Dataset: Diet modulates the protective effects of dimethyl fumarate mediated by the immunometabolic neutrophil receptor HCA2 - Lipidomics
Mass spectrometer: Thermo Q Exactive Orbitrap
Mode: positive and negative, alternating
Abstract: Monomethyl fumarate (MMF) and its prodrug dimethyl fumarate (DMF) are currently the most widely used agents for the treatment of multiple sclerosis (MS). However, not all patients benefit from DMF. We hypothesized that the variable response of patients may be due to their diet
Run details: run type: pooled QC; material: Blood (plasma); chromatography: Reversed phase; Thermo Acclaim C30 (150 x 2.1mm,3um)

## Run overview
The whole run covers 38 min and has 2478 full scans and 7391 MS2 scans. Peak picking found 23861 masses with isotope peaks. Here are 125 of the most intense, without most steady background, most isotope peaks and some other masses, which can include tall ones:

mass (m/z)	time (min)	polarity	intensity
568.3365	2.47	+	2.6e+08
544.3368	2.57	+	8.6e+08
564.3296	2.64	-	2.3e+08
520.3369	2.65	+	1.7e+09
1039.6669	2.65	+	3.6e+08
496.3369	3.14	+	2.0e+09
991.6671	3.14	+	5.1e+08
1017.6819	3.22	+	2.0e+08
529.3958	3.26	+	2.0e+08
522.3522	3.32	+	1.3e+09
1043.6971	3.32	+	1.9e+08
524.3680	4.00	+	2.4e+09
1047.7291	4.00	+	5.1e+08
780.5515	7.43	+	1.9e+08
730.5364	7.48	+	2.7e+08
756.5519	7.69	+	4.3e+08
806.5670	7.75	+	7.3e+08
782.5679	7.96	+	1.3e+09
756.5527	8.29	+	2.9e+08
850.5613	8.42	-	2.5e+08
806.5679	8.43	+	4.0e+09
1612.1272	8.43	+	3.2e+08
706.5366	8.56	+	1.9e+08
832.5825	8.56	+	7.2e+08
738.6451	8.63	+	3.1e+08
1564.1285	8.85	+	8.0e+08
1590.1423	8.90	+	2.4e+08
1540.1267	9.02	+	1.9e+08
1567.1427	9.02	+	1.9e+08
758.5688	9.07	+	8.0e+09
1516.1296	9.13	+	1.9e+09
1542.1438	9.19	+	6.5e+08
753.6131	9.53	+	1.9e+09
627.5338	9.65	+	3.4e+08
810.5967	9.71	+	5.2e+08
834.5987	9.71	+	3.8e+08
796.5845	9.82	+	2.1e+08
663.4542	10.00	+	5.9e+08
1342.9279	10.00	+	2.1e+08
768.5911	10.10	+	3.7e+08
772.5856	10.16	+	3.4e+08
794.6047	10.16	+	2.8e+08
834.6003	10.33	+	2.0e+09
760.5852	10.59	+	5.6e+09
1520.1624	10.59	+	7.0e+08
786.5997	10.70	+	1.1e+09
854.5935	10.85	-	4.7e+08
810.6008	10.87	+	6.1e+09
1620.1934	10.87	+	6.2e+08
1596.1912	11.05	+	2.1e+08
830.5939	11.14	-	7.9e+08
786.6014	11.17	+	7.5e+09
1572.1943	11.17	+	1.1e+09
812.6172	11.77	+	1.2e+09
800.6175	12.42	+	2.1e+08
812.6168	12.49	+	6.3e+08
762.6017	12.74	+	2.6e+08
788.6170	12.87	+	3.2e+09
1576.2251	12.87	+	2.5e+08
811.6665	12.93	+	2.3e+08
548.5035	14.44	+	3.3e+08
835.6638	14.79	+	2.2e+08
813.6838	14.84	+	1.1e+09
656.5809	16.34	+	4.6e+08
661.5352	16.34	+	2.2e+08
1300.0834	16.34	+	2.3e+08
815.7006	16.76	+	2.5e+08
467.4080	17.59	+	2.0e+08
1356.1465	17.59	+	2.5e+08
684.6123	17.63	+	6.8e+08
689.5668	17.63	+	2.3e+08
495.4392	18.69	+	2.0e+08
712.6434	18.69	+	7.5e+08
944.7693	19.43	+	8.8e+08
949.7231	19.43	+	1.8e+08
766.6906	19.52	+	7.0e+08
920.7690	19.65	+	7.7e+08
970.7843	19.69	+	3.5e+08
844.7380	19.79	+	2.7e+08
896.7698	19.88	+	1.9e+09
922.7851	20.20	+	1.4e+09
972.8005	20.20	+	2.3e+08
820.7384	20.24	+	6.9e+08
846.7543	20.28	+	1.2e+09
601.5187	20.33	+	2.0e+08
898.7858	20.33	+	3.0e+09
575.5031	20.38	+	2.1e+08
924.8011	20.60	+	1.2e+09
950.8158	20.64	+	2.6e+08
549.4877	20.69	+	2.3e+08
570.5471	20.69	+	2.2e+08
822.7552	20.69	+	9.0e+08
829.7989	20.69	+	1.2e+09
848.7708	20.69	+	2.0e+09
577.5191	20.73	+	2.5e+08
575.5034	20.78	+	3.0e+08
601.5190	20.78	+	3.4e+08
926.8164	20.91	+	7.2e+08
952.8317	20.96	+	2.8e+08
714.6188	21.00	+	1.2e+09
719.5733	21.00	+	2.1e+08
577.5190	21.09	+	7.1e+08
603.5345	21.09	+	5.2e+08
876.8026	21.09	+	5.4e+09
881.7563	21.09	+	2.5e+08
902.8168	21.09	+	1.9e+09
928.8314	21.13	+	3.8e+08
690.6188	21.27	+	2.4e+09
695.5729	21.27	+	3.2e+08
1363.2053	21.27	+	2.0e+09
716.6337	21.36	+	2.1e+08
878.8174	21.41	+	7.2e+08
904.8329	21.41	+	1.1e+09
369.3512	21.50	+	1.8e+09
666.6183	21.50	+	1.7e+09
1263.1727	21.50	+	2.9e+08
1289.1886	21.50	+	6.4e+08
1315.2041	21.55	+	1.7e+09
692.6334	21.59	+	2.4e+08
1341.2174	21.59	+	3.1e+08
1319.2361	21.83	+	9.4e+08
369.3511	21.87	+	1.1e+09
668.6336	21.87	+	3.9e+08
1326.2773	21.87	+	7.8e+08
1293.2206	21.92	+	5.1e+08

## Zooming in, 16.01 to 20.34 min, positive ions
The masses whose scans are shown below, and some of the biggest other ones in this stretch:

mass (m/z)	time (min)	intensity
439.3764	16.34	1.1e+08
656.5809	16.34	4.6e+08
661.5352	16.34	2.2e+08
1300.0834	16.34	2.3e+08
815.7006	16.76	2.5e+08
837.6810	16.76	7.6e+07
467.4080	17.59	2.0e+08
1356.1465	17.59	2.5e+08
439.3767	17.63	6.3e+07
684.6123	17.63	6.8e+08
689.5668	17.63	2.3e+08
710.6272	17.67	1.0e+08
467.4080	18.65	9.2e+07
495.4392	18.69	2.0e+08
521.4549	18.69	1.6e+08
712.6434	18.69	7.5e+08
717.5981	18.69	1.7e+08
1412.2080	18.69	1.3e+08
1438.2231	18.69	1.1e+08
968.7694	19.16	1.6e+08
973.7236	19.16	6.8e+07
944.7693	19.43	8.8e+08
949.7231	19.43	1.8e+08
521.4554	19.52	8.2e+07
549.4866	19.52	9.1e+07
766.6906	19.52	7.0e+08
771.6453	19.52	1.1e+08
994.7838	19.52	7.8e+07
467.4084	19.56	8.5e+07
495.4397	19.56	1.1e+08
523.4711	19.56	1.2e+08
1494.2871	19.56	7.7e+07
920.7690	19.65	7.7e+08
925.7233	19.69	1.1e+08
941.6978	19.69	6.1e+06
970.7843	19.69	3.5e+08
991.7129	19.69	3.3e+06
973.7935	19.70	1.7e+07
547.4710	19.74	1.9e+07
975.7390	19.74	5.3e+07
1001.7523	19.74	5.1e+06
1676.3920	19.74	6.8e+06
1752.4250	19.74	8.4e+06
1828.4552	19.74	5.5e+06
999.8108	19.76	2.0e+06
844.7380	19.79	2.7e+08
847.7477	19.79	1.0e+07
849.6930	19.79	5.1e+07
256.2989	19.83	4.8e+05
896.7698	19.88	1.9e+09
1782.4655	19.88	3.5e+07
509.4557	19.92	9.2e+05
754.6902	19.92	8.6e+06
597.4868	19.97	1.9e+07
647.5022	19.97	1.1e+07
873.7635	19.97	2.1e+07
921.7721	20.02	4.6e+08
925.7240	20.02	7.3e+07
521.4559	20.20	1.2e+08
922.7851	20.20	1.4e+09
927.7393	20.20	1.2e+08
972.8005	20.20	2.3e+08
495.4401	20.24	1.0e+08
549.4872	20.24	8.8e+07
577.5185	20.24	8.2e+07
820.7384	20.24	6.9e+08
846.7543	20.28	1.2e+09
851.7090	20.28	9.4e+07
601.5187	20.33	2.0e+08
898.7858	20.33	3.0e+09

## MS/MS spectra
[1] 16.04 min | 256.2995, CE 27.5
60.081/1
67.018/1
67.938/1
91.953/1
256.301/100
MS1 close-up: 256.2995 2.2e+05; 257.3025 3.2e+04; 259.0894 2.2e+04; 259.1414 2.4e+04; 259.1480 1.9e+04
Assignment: Ion formula C17H38N+; adduct and structure open.

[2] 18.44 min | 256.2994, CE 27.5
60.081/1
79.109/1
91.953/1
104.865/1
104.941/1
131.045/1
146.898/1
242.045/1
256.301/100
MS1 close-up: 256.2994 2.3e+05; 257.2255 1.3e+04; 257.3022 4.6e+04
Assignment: Ion formula probably C17H38N+.

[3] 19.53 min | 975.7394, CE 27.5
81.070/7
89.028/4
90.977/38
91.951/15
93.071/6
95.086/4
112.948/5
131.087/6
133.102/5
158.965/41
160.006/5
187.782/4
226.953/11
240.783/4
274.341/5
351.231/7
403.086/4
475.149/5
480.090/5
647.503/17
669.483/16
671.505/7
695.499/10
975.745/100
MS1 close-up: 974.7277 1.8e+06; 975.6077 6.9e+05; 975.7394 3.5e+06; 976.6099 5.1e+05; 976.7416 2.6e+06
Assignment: Ion formula probably C63H100NaO6+. A better scan would help confirm this.

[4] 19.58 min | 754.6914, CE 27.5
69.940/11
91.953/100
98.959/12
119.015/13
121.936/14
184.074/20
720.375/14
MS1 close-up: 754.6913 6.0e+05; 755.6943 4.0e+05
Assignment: Ion formula probably C46H92NO6+. A better scan would help confirm this. Much of the strong signal is not assigned to this ion.

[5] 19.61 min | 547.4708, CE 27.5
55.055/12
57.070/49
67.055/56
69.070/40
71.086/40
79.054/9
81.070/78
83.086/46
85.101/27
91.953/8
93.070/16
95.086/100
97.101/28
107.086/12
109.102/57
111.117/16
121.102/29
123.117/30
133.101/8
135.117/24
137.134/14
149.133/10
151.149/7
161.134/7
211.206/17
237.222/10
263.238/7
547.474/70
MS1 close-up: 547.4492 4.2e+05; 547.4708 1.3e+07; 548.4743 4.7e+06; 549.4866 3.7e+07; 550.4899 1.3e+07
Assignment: Ion formula C35H63O4+; adduct and structure open. Estimated probability 0.99. Likely class: Glycerolipids.
Peak assignments:
- 547.474: C35H63O4+ (precursor)
- 263.238: C18H31O+
- 237.222: C16H29O+
- 211.206: C14H27O+
- 161.134: C12H17+
- 151.149: C11H19+
- 149.133: C11H17+
- 137.134: C10H17+
- 135.117: C10H15+
- 133.101: C10H13+
- 123.117: C9H15+
- 121.102: C9H13+
- 111.117: C8H15+
- 109.102: C8H13+
- 107.086: C8H11+
- 97.101: C7H13+
- 95.086: C7H11+
- 93.070: C7H9+
- 85.101: C6H13+
- 83.086: C6H11+
- 81.070: C6H9+
- 79.054: C6H7+
- 71.086: C5H11+
- 69.070: C5H9+
- 67.055: C5H7+
- 57.070: C4H9+
- 55.055: C4H7+

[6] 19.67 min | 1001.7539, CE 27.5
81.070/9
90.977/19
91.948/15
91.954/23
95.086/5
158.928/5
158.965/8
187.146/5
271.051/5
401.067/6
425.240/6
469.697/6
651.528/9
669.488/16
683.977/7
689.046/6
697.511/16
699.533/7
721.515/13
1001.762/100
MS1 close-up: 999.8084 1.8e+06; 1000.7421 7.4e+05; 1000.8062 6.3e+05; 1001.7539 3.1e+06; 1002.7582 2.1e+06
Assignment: By mass alone: 95.086 C7H11+, 81.070 C6H9+.

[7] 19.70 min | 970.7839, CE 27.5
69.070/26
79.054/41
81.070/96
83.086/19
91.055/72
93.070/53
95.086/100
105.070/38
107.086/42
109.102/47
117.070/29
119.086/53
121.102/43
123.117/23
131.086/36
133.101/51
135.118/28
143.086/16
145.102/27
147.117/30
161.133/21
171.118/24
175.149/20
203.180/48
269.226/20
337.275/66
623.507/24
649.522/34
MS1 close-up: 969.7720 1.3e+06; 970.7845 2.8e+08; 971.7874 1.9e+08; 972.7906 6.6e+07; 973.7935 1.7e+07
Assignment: Elutes with scan 3, and together they fit one molecule, C63H100O6, as [M+Na]+ there and [M+NH4]+ here. [M+NH4]+ of TG 60:11, C63H100O6 (rule-based lipid annotation).
Peak assignments:
- 649.522: C43H69O4+
- 623.507: C41H67O4+
- 337.275: C21H37O3+
- 269.226: C20H29+
- 203.180: C15H23+
- 175.149: C13H19+
- 171.118: C13H15+
- 161.133: C12H17+
- 147.117: C11H15+
- 145.102: C11H13+
- 143.086: C11H11+
- 135.118: C10H15+
- 133.101: C10H13+
- 131.086: C10H11+
- 123.117: C9H15+
- 121.102: C9H13+
- 119.086: C9H11+
- 117.070: C9H9+
- 109.102: C8H13+
- 107.086: C8H11+
- 105.070: C8H9+
- 95.086: C7H11+
- 93.070: C7H9+
- 91.055: C7H7+
- 83.086: C6H11+
- 81.070: C6H9+
- 79.054: C6H7+
- 69.070: C5H9+

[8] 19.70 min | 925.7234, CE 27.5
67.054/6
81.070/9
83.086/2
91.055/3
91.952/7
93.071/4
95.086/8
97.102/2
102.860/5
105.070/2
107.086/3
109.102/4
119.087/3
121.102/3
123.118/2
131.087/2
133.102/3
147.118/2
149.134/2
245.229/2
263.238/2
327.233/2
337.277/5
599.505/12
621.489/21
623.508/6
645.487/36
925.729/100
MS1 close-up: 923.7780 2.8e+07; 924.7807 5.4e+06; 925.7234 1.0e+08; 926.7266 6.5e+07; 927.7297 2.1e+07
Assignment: Ion formula probably C59H98NaO6+.
Peak assignments:
- 925.729: C59H98NaO6+ (precursor)
- 337.277: C21H37O3+
- 263.238: C18H31O+
- 245.229: C18H29+
- 149.134: C11H17+
- 147.118: C11H15+
- 133.102: C10H13+
- 131.087: C10H11+
- 123.118: C9H15+
- 121.102: C9H13+
- 119.087: C9H11+
- 109.102: C8H13+
- 107.086: C8H11+
- 105.070: C8H9+
- 97.102: C7H13+
- 95.086: C7H11+
- 93.071: C7H9+
- 91.055: C7H7+
- 83.086: C6H11+
- 81.070: C6H9+
- 67.054: C5H7+

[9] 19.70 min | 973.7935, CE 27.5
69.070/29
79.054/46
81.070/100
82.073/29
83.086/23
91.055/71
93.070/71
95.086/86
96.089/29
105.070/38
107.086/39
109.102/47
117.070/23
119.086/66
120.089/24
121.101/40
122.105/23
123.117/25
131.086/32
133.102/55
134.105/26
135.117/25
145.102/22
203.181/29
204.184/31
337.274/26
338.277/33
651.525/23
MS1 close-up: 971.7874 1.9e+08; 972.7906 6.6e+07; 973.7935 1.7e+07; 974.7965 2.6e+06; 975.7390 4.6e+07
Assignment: Ion formula probably C62H105N2O6+. Another ion of the same compound would help confirm this. Estimated probability 0.52.
Peak assignments:
- 337.274: C21H37O3+
- 203.181: C15H23+
- 145.102: C11H13+
- 135.117: C10H15+
- 133.102: C10H13+
- 131.086: C10H11+
- 123.117: C9H15+
- 121.101: C9H13+
- 119.086: C9H11+
- 117.070: C9H9+
- 109.102: C8H13+
- 107.086: C8H11+
- 105.070: C8H9+
- 95.086: C7H11+
- 93.070: C7H9+
- 91.055: C7H7+
- 83.086: C6H11+
- 81.070: C6H9+
- 79.054: C6H7+
- 69.070: C5H9+

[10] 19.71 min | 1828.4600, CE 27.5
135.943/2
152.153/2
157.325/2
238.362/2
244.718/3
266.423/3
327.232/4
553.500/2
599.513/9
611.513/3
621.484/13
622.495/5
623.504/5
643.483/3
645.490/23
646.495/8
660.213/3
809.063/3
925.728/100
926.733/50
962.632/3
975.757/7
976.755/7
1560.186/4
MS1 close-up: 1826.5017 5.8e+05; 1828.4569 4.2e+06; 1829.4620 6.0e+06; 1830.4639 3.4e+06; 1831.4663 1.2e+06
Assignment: Appears at about the same time as scan 8, and the two masses fit one molecule, C59H98O6, as [M+Na]+ there and [2M+Na]+ here. So this ion is probably C118H196NaO12+.

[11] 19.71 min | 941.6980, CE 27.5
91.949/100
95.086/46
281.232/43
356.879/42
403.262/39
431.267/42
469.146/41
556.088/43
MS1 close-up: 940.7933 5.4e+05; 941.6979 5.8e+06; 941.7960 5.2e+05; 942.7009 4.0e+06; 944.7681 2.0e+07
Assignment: Comes out with scan 8, and the two masses fit one molecule, C59H98O6, as [M+Na]+ there and [M+K]+ here. That would make the ion C59H98KO6+.

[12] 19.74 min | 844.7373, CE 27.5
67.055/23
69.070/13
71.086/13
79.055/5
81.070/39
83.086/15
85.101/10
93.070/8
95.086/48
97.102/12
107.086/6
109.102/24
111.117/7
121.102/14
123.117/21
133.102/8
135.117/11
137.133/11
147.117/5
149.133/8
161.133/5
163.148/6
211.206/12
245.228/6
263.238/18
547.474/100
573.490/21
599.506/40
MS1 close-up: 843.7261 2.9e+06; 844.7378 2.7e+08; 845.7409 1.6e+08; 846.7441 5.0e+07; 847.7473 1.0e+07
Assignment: Lipid: TG 50:4 (C53H94O6, [M+NH4]+).
Peak assignments:
- 599.506: C39H67O4+
- 573.490: C37H65O4+
- 547.474: C35H63O4+
- 263.238: C18H31O+
- 245.228: C18H29+
- 211.206: C14H27O+
- 163.148: C12H19+
- 161.133: C12H17+
- 149.133: C11H17+
- 147.117: C11H15+
- 137.133: C10H17+
- 135.117: C10H15+
- 133.102: C10H13+
- 123.117: C9H15+
- 121.102: C9H13+
- 111.117: C8H15+
- 109.102: C8H13+
- 107.086: C8H11+
- 97.102: C7H13+
- 95.086: C7H11+
- 93.070: C7H9+
- 85.101: C6H13+
- 83.086: C6H11+
- 81.070: C6H9+
- 79.055: C6H7+
- 71.086: C5H11+
- 69.070: C5H9+
- 67.055: C5H7+

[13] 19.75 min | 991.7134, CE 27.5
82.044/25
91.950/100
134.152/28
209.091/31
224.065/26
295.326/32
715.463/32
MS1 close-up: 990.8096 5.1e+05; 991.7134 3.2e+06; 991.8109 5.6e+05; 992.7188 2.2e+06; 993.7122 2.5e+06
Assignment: Appears at about the same time as scan 7, and the two masses fit one molecule, C63H100O6, as [M+NH4]+ there and [M+K]+ here. So this ion is probably C63H100KO6+.

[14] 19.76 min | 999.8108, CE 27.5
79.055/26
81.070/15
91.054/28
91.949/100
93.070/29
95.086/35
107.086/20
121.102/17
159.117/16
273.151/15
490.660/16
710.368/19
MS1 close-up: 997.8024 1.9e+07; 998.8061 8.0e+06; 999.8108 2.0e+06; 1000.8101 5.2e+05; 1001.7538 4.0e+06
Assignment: Ion formula probably C64H107N2O6+. Another ion of the same compound would help confirm this. Estimated probability 0.79.
Peak assignments:
- 273.151: C17H21O3+
- 159.117: C12H15+
- 121.102: C9H13+
- 107.086: C8H11+
- 95.086: C7H11+
- 93.070: C7H9+
- 91.054: C7H7+
- 81.070: C6H9+
- 79.055: C6H7+

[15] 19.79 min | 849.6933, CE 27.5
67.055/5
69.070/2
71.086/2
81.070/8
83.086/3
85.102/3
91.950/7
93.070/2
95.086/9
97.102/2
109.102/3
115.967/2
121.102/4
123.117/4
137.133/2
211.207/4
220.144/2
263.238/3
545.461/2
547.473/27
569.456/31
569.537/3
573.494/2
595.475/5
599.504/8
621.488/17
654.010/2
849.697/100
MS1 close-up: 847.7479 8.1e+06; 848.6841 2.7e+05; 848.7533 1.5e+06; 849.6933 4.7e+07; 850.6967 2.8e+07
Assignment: Appears at about the same time as scan 12, and together they fit one molecule, C53H94O6, as [M+NH4]+ there and [M+Na]+ here. The ion is then C53H94NaO6+.
Peak assignments:
- 849.697: C53H94NaO6+ (precursor)
- 621.488: C39H66NaO4+
- 573.494: C37H65O4+
- 545.461: C35H61O4+
- 263.238: C18H31O+
- 211.207: C14H27O+
- 137.133: C10H17+
- 123.117: C9H15+
- 121.102: C9H13+
- 109.102: C8H13+
- 97.102: C7H13+
- 95.086: C7H11+
- 93.070: C7H9+
- 85.102: C6H13+
- 83.086: C6H11+
- 81.070: C6H9+
- 71.086: C5H11+
- 69.070: C5H9+
- 67.055: C5H7+

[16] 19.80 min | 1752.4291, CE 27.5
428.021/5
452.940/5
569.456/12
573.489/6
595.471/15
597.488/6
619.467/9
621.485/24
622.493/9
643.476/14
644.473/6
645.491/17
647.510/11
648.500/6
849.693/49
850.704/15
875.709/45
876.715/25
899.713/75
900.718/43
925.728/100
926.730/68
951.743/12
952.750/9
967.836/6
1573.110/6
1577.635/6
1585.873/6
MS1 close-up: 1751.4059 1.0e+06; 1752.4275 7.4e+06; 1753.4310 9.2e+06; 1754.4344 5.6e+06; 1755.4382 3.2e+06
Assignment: Ion formula probably C112H192NaO12+. Another ion of the same compound would help confirm this. Much of the strong signal is not assigned to this ion.

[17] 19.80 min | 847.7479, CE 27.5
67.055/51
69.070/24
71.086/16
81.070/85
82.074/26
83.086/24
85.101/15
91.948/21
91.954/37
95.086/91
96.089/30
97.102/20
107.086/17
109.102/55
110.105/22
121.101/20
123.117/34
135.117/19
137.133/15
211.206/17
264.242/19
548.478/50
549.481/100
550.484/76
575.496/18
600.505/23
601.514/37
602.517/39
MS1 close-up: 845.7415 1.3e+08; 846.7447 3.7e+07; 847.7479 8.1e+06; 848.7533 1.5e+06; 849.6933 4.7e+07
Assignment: Ion formula probably C52H99N2O6+. Another ion of the same compound would help confirm this. Estimated probability 0.87.
Peak assignments:
- 602.517: C38H68NO4+
- 601.514: C34H69N2O6+
- 550.484: C34H64NO4+
- 211.206: C14H27O+
- 137.133: C10H17+
- 135.117: C10H15+
- 123.117: C9H15+
- 121.101: C9H13+
- 109.102: C8H13+
- 107.086: C8H11+
- 97.102: C7H13+
- 95.086: C7H11+
- 85.101: C6H13+
- 83.086: C6H11+
- 81.070: C6H9+
- 71.086: C5H11+
- 69.070: C5H9+
- 67.055: C5H7+

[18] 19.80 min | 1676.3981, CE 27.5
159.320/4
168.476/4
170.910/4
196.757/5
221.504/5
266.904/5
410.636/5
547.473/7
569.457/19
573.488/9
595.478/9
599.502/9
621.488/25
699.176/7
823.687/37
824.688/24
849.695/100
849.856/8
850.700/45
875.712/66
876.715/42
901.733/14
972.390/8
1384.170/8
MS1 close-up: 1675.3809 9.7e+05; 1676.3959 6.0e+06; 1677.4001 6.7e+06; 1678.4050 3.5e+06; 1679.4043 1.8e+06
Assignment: Ion formula probably C106H188NaO12+. Another ion of the same compound would help confirm this. Much of the strong signal is not assigned to this ion.

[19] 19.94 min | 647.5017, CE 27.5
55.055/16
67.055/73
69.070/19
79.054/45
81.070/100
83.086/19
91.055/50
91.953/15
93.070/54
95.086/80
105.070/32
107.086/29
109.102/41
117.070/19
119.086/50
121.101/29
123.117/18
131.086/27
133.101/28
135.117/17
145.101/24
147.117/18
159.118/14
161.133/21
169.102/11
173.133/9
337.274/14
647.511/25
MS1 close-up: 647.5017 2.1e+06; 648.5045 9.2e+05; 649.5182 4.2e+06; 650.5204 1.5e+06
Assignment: Ion formula C41H68NaO4+; adduct and structure open. Another ion of the same compound would help confirm this. Estimated probability 0.95.
Peak assignments:
- 173.133: C13H17+
- 169.102: C13H13+
- 161.133: C12H17+
- 159.118: C12H15+
- 147.117: C11H15+
- 145.101: C11H13+
- 135.117: C10H15+
- 133.101: C10H13+
- 131.086: C10H11+
- 123.117: C9H15+
- 121.101: C9H13+
- 119.086: C9H11+
- 117.070: C9H9+
- 109.102: C8H13+
- 107.086: C8H11+
- 105.070: C8H9+
- 95.086: C7H11+
- 93.070: C7H9+
- 91.055: C7H7+
- 83.086: C6H11+
- 81.070: C6H9+
- 79.054: C6H7+
- 69.070: C5H9+
- 67.055: C5H7+
- 55.055: C4H7+

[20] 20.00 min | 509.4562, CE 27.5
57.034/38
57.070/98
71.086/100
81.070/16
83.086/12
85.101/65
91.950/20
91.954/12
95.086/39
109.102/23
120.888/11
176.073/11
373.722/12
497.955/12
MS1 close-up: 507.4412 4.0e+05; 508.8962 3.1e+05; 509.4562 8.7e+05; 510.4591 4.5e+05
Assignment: Ion formula probably C32H61O4+.
Peak assignments:
- 109.102: C8H13+
- 95.086: C7H11+
- 85.101: C6H13+
- 83.086: C6H11+
- 81.070: C6H9+
- 71.086: C5H11+
- 57.070: C4H9+
- 57.034: C3H5O+

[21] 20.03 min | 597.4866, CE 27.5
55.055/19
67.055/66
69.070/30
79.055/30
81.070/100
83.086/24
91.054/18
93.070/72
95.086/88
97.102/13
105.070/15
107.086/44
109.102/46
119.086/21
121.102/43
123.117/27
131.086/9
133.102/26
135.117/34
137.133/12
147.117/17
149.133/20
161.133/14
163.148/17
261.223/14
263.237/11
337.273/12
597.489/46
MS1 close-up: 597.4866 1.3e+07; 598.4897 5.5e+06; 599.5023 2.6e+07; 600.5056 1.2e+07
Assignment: Ion formula C37H66NaO4+; adduct and structure open. Another ion of the same compound would help confirm this. Estimated probability 0.98.
Peak assignments:
- 597.489: C37H66NaO4+ (precursor)
- 261.223: C18H29O+
- 163.148: C12H19+
- 161.133: C12H17+
- 149.133: C11H17+
- 147.117: C11H15+
- 137.133: C10H17+
- 135.117: C10H15+
- 133.102: C10H13+
- 131.086: C10H11+
- 123.117: C9H15+
- 121.102: C9H13+
- 119.086: C9H11+
- 109.102: C8H13+
- 107.086: C8H11+
- 105.070: C8H9+
- 97.102: C7H13+
- 95.086: C7H11+
- 93.070: C7H9+
- 91.054: C7H7+
- 83.086: C6H11+
- 81.070: C6H9+
- 79.055: C6H7+
- 69.070: C5H9+
- 67.055: C5H7+
- 55.055: C4H7+

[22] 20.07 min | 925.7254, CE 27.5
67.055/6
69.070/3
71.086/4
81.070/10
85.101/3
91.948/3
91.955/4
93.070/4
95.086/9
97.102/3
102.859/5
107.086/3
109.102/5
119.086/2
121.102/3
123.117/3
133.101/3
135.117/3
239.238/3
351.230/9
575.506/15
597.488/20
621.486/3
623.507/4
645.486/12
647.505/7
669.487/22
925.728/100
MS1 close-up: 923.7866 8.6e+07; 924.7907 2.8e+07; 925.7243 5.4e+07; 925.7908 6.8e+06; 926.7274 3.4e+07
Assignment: Ion C59H98NaO6+, likely [M+Na]+ of C59H98O6; structure open. Estimated probability 0.93. Likely class: Glycerolipids.
Peak assignments:
- 925.728: C59H98NaO6+ (precursor)
- 669.487: C43H66NaO4+
- 239.238: C16H31O+
- 135.117: C10H15+
- 133.101: C10H13+
- 123.117: C9H15+
- 121.102: C9H13+
- 119.086: C9H11+
- 109.102: C8H13+
- 107.086: C8H11+
- 97.102: C7H13+
- 95.086: C7H11+
- 93.070: C7H9+
- 85.101: C6H13+
- 81.070: C6H9+
- 71.086: C5H11+
- 69.070: C5H9+
- 67.055: C5H7+

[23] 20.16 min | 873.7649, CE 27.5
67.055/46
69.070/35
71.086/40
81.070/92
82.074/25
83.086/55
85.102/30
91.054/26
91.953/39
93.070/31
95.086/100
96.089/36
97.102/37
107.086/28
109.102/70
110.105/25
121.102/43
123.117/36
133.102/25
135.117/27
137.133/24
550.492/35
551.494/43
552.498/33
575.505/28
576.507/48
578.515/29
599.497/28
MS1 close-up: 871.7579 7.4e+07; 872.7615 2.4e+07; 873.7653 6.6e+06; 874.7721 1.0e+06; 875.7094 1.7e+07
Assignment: Ion formula C54H101N2O6+; adduct and structure open. Another ion of the same compound would help confirm this. Estimated probability 0.93.
Peak assignments:
- 599.497: C34H67N2O6+
- 578.515: C36H68NO4+
- 552.498: C34H66NO4+
- 137.133: C10H17+
- 135.117: C10H15+
- 133.102: C10H13+
- 123.117: C9H15+
- 121.102: C9H13+
- 109.102: C8H13+
- 107.086: C8H11+
- 97.102: C7H13+
- 95.086: C7H11+
- 93.070: C7H9+
- 91.054: C7H7+
- 85.102: C6H13+
- 83.086: C6H11+
- 81.070: C6H9+
- 71.086: C5H11+
- 69.070: C5H9+
- 67.055: C5H7+

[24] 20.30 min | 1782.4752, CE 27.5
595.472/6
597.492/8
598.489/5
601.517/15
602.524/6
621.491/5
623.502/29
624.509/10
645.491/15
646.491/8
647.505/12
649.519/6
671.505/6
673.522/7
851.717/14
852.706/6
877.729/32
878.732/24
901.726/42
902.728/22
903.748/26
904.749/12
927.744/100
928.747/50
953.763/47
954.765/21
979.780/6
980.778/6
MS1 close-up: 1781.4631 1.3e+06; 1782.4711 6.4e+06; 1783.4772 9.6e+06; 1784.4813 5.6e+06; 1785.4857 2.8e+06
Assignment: Ion formula probably C116H197O12+. Another ion of the same compound would help confirm this. Much of the strong signal is not assigned to this ion.

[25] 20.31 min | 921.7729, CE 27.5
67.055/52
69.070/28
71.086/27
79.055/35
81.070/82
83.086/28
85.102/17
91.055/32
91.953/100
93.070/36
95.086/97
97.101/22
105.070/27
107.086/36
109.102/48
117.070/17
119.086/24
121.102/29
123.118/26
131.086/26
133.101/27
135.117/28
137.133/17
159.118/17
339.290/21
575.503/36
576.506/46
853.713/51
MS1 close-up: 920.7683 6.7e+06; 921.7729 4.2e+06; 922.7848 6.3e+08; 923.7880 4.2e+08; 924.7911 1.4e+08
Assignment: Ion formula C59H102NO6+; adduct and structure open. The selected precursor is its M+1 isotope peak. Estimated probability 0.97.

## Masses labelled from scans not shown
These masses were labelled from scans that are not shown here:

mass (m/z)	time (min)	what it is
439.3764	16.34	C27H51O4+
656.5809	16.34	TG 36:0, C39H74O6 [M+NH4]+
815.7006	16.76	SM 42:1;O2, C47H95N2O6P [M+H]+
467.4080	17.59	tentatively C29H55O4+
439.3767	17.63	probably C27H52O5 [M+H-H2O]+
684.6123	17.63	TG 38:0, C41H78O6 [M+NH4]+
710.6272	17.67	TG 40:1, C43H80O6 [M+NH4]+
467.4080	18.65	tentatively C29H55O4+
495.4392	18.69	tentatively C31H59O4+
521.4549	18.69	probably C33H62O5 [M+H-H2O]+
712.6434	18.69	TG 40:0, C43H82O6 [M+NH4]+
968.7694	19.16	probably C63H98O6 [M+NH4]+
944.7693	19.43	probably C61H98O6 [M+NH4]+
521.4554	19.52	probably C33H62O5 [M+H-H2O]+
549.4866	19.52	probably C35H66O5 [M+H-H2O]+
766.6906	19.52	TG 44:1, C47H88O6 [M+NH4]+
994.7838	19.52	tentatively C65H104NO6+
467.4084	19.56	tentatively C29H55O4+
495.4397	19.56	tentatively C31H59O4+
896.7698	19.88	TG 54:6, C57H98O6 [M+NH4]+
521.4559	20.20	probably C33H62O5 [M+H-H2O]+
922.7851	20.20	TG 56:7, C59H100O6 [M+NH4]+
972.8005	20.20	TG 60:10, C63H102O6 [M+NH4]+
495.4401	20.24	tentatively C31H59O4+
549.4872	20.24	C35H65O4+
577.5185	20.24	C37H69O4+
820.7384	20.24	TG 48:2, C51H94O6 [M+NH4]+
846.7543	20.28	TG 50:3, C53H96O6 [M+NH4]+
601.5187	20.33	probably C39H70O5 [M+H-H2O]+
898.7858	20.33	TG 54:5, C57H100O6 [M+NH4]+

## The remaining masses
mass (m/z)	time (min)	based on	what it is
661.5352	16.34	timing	probably [M+Na]+ of the molecule that gives 656.5809 (TG 36:0)
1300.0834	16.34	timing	probably [2M+Na]+ of the molecule that gives 656.5809 (TG 36:0)
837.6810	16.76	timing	probably [M+Na]+ of the molecule that gives 815.7006 (SM 42:1;O2)
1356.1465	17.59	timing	probably [2M+Na]+ of the molecule that gives 684.6123 (TG 38:0)
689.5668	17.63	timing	probably [M+Na]+ of the molecule that gives 684.6123 (TG 38:0)
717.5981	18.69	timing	probably [M+Na]+ of the molecule that gives 712.6434 (TG 40:0)
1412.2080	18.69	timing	probably [2M+Na]+ of the molecule that gives 712.6434 (TG 40:0)
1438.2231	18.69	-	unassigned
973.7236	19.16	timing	probably [M+Na]+ of the molecule that gives 968.7694 (C63H98O6)
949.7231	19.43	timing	probably [M+Na]+ of the molecule that gives 944.7693 (C61H98O6)
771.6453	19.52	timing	probably [M+Na]+ of the molecule that gives 766.6906 (TG 44:1)
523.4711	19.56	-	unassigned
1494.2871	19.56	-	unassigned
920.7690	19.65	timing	probably [M+NH4]+ of the molecule that gives 925.7233 (tentatively C59H98O6)
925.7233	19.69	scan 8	tentatively C59H98NaO6+, which with 920.7690, 941.6978 and 1828.4552 fits [M+Na]+ of C59H98O6
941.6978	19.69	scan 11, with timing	probably [M+K]+ of the molecule that gives 925.7233 (tentatively C59H98O6)
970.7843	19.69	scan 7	TG 60:11, C63H100O6 [M+NH4]+
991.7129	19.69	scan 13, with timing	probably [M+K]+ of the molecule that gives 970.7843 (TG 60:11)
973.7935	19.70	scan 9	tentatively C62H105N2O6+
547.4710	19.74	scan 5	C35H63O4+
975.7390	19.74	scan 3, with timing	probably [M+Na]+ of the molecule that gives 970.7843 (TG 60:11)
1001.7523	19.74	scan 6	unassigned
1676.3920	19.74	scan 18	tentatively C106H188NaO12+ (the spectrum may be mixed)
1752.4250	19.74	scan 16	tentatively C112H192NaO12+ (the spectrum may be mixed)
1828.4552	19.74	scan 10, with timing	probably [2M+Na]+ of the molecule that gives 925.7233 (tentatively C59H98O6)
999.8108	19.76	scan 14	tentatively C64H107N2O6+
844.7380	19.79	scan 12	TG 50:4, C53H94O6 [M+NH4]+
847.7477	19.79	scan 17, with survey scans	probably an isotope peak of 844.7380, and not the ion that its scan alone suggests
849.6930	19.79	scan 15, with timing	probably [M+Na]+ of the molecule that gives 844.7380 (TG 50:4)
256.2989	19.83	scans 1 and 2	probably C17H38N+
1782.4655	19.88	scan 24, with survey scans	probably an isotope peak of 1780.4570, and not the ion that its scan alone suggests
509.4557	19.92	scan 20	tentatively C32H61O4+
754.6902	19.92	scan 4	tentatively C46H92NO6+ (the spectrum may be mixed)
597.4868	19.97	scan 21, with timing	C37H66NaO4+, probably an in-source fragment of the molecule that gives 925.7240 (C59H98O6)
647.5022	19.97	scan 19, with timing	C41H68NaO4+, probably an in-source fragment of the molecule that gives 925.7240 (C59H98O6)
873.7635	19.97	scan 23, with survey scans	probably an isotope peak of 870.7542, and not the ion that its scan alone suggests
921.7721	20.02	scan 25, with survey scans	probably an isotope peak of 920.7690
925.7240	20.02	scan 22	probably C59H98O6 [M+Na]+
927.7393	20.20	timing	probably [M+Na]+ of the molecule that gives 922.7851 (TG 56:7)
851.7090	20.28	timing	probably [M+Na]+ of the molecule that gives 846.7543 (TG 50:3)

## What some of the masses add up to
- At 16.34 min, 3 masses probably come from one molecule, TG 36:0 (C39H74O6): 656.5809 [M+NH4]+, 661.5352 [M+Na]+ and 1300.0834 [2M+Na]+.
- At 16.76 min, 2 masses probably come from one molecule, SM 42:1;O2 (C47H95N2O6P): 815.7006 [M+H]+ and 837.6810 [M+Na]+.
- At 17.63 min, 3 masses probably come from one molecule, TG 38:0 (C41H78O6): 684.6123 [M+NH4]+, 689.5668 [M+Na]+ and 1356.1465 [2M+Na]+.
- At 18.69 min, 3 masses probably come from one molecule, TG 40:0 (C43H82O6): 712.6434 [M+NH4]+, 717.5981 [M+Na]+ and 1412.2080 [2M+Na]+.
- At 19.16 min, 2 masses probably come from one molecule, C63H98O6: 968.7694 [M+NH4]+ and 973.7236 [M+Na]+.
- At 19.43 min, 2 masses probably come from one molecule, C61H98O6: 944.7693 [M+NH4]+ and 949.7231 [M+Na]+.
- At 19.52 min, 2 masses probably come from one molecule, TG 44:1 (C47H88O6): 766.6906 [M+NH4]+ and 771.6453 [M+Na]+.
- At 19.69 min, 3 masses probably come from one molecule, TG 60:11 (C63H100O6): 970.7843 [M+NH4]+, 975.7390 [M+Na]+ and 991.7129 [M+K]+.
- At 19.69 min, 4 masses probably come from one molecule, C59H98O6: 925.7233 [M+Na]+, 920.7690 [M+NH4]+, 941.6978 [M+K]+ and 1828.4552 [2M+Na]+.
- At 19.79 min, 2 masses probably come from one molecule, TG 50:4 (C53H94O6): 844.7380 [M+NH4]+ and 849.6930 [M+Na]+.
- At 20.02 min, 3 masses probably come from one molecule, C59H98O6: 925.7240 [M+Na]+, 597.4868 fragment and 647.5022 fragment.
- At 20.20 min, 2 masses probably come from one molecule, TG 56:7 (C59H100O6): 922.7851 [M+NH4]+ and 927.7393 [M+Na]+.
- At 20.28 min, 2 masses probably come from one molecule, TG 50:3 (C53H96O6): 846.7543 [M+NH4]+ and 851.7090 [M+Na]+.